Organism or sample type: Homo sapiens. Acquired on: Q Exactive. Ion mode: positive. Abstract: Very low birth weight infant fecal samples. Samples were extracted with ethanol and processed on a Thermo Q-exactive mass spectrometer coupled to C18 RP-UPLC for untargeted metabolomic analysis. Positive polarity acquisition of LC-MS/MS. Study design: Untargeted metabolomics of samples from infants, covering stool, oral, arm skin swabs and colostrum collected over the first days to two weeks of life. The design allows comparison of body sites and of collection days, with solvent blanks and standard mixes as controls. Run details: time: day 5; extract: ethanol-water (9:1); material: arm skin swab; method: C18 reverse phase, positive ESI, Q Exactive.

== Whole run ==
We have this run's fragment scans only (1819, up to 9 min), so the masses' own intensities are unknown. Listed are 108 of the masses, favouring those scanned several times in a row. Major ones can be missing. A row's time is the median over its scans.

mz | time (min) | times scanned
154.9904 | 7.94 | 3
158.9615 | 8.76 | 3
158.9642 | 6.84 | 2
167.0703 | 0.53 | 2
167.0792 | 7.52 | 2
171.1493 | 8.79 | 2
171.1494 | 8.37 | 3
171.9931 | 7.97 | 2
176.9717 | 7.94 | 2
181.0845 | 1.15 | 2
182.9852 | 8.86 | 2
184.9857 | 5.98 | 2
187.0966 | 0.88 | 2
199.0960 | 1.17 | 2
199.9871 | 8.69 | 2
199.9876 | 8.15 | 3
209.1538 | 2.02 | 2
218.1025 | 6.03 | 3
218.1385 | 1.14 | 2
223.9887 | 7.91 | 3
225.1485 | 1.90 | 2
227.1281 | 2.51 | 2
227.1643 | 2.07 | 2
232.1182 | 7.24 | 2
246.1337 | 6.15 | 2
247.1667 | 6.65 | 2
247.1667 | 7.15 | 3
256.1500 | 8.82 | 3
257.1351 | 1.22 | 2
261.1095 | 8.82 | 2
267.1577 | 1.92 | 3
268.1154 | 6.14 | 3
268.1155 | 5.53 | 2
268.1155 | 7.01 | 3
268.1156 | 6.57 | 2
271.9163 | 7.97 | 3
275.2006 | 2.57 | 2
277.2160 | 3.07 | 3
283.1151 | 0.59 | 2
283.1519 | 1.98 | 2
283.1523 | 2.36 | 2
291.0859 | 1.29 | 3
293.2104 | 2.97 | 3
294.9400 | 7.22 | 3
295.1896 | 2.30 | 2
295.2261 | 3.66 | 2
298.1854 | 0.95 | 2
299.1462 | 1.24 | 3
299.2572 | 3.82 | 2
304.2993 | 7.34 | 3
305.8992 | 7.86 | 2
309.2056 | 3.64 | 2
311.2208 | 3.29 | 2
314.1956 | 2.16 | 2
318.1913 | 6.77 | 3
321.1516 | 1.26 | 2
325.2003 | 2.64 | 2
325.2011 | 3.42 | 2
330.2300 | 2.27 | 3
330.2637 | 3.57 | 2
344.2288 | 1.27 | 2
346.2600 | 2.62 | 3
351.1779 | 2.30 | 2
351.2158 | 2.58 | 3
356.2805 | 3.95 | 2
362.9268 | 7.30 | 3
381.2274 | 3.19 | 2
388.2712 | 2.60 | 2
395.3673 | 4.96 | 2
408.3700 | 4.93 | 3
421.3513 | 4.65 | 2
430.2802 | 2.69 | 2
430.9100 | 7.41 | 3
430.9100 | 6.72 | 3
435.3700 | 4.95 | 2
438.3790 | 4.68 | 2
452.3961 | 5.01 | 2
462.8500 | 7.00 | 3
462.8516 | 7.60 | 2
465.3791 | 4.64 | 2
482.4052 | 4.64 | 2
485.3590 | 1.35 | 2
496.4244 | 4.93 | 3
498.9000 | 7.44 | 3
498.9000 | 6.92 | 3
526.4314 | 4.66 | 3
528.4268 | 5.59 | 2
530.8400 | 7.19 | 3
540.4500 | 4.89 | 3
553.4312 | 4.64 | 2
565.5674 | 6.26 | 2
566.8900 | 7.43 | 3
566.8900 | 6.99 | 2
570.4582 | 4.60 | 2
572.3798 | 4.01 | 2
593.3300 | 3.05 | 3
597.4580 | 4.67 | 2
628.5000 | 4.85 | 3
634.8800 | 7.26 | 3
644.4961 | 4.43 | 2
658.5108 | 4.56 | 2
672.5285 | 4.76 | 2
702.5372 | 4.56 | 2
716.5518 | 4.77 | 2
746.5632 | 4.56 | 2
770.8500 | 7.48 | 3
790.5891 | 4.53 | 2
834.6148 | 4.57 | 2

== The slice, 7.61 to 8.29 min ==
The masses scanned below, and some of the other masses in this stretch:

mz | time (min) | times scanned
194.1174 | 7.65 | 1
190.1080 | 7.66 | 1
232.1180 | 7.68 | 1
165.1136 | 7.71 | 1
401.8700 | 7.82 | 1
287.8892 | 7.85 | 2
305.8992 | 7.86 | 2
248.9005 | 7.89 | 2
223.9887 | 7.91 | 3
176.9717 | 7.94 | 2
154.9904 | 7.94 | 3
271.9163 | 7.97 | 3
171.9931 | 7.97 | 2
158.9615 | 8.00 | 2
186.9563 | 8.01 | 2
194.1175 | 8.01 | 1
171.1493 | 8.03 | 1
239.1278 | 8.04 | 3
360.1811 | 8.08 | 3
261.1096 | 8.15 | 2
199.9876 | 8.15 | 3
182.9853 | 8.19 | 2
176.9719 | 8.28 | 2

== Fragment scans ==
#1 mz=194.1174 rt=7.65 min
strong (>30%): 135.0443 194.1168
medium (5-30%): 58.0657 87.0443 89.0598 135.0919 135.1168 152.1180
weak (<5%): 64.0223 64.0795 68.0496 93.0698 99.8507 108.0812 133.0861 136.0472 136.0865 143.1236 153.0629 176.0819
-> The ion is C11H16NO2+.
Peaks:
- m/z 58.0657 C3H8N+
- m/z 68.0496 C4H6N+
- m/z 87.0443 C4H7O2+
- m/z 93.0698 C7H9+
- m/z 108.0812 C7H10N+
- m/z 135.0443 C8H7O2+
- m/z 135.1168 C10H15+
- m/z 194.1168 C11H16NO2+ precursor
Possible structures for C11H16NO2 [M]+ (probability):
- (4-carboxyphenyl)methyl-trimethylazanium, C[N+](C)(C)Cc1ccc(C(=O)O)cc1, p=34%
- not listed, p=66%

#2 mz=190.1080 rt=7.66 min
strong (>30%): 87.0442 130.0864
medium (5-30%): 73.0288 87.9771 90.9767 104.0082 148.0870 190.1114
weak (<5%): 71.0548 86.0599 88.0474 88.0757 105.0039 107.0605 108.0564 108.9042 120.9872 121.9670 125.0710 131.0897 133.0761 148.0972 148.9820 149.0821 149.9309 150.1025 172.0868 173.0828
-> The ion is C8H16NO4+.
Peaks:
- m/z 73.0288 C3H5O2+
- m/z 87.0442 C4H7O2+
- m/z 130.0864 C6H12NO2+

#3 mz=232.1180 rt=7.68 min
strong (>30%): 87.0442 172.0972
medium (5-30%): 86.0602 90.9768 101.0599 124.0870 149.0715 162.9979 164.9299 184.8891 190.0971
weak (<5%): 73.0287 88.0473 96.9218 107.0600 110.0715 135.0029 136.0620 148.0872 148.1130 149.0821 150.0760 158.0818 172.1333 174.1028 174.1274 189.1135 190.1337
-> Ion C10H18NO5+, likely [M+H]+ of C10H17NO5; structure open.
Peaks:
- m/z 73.0287 C3H5O2+
- m/z 86.0602 C4H8NO+
- m/z 87.0442 C4H7O2+
- m/z 101.0599 C5H9O2+
- m/z 172.0972 C8H14NO3+
Possible structures for C10H17NO5 [M+H]+ (probability):
- 2-[acetyl(2-acetyloxyethyl)amino]ethyl acetate, CC(=O)OCCN(CCOC(C)=O)C(C)=O, p=40%
- not listed, p=60%

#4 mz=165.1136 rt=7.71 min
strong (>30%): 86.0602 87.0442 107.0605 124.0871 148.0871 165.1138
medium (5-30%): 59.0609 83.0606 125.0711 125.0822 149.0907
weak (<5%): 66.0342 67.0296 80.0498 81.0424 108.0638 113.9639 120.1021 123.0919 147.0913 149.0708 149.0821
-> The ion is C8H13N4+. Class: Diazines.
Peaks:
- m/z 59.0609 C2H7N2+
- m/z 83.0606 C4H7N2+
- m/z 107.0605 C6H7N2+
- m/z 124.0871 C6H10N3+
- m/z 125.0822 C5H9N4+
- m/z 148.0871 C8H10N3+
- m/z 165.1138 C8H13N4+ precursor

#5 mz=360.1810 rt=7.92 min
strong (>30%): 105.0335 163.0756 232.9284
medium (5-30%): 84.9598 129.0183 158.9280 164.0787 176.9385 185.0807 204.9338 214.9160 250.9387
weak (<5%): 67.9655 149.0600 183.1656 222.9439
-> The ion is C20H26NO5+.
Peaks:
- m/z 105.0335 C7H5O+
- m/z 129.0183 C5H5O4+
- m/z 149.0600 C9H9O2+
- m/z 163.0756 C10H11O2+
- m/z 185.0807 C9H13O4+

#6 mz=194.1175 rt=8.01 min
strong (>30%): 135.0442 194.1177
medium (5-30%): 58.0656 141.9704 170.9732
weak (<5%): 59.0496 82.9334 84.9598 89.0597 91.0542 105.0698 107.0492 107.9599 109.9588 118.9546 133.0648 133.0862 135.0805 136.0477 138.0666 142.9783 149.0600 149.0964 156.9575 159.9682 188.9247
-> The ion is C11H16NO2+.
Peaks:
- m/z 58.0656 C3H8N+
- m/z 59.0496 C3H7O+
- m/z 107.0492 C7H7O+
- m/z 135.0442 C8H7O2+
- m/z 194.1177 C11H16NO2+ precursor
Possible structures (probability):
- 4-[2-(methylamino)propyl]benzoic acid, CNC(C)Cc1ccc(C(=O)O)cc1 as [M+H]+, p=6%
- 3,4-Methylenedioxy-N-methylamphetamine (MDMA), CNC(C)Cc1ccc2c(c1)OCO2 as [M+H]+, p=6%
- (4-carboxyphenyl)methyl-trimethylazanium, C[N+](C)(C)Cc1ccc(C(=O)O)cc1 as [M]+, p=5%
- not listed, p=83%

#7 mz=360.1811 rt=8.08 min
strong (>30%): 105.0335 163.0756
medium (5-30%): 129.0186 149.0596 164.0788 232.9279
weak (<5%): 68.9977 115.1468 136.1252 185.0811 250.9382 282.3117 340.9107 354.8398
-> Ion C20H26NO5+, likely [M+NH4]+ of C20H22O5; structure open. Class: Benzene and substituted derivatives.
Peaks:
- m/z 105.0335 C7H5O+
- m/z 129.0186 C5H5O4+
- m/z 149.0596 C9H9O2+
- m/z 163.0756 C10H11O2+
- m/z 185.0811 C9H13O4+

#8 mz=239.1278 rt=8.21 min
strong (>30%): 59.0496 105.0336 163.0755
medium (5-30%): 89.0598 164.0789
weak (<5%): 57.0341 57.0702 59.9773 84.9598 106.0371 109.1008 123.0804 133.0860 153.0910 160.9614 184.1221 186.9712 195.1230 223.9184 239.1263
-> Ion C13H19O4+, likely [M+H]+ of C13H18O4; structure open.
Peaks:
- m/z 59.0496 C3H7O+
- m/z 89.0598 C4H9O2+
- m/z 105.0336 C7H5O+
- m/z 163.0755 C10H11O2+
- m/z 239.1263 C13H19O4+ precursor
Possible structures for C13H18O4 [M+H]+ (probability):
- 2-[2-(2-methoxyethoxy)ethoxy]-1-phenylethanone, COCCOCCOCC(=O)c1ccccc1, p=14%
- 1-(2-hydroxypropoxy)propan-2-yl benzoate, CC(O)COCC(C)OC(=O)c1ccccc1, p=9%
- not listed, p=77%

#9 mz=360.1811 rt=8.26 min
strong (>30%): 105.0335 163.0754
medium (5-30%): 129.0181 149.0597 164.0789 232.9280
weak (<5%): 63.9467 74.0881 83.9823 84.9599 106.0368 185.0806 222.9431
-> Ion C20H26NO5+, likely [M+NH4]+ of C20H22O5; structure open.
Peaks:
- m/z 105.0335 C7H5O+
- m/z 129.0181 C5H5O4+
- m/z 149.0597 C9H9O2+
- m/z 163.0754 C10H11O2+
- m/z 185.0806 C9H13O4+

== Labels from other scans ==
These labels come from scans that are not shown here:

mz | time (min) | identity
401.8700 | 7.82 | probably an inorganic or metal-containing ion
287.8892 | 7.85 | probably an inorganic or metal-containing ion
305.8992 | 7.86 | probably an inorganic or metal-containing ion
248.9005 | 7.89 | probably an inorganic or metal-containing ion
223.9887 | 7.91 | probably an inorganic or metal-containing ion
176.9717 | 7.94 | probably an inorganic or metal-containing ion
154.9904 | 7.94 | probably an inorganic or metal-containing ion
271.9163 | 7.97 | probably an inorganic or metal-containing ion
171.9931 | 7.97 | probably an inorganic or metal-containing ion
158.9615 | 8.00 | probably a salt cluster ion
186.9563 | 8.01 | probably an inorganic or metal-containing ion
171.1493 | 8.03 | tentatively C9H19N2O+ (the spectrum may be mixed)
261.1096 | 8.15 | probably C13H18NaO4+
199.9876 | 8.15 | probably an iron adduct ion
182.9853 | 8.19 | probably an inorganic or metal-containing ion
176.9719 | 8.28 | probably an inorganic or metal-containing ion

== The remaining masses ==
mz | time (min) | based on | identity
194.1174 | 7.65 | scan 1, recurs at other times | C11H16NO2+ (perhaps background, or a peak's tail)
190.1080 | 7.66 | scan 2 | C8H16NO4+
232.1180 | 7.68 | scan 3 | probably C10H17NO5 [M+H]+
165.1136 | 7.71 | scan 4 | C8H13N4+
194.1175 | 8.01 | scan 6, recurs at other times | C11H16NO2+ (perhaps background, or a peak's tail)
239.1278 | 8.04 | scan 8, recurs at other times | probably C13H18O4 [M+H]+ (perhaps background, or a peak's tail)
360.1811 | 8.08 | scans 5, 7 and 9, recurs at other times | probably C20H22O5 [M+NH4]+ (perhaps background, or a peak's tail)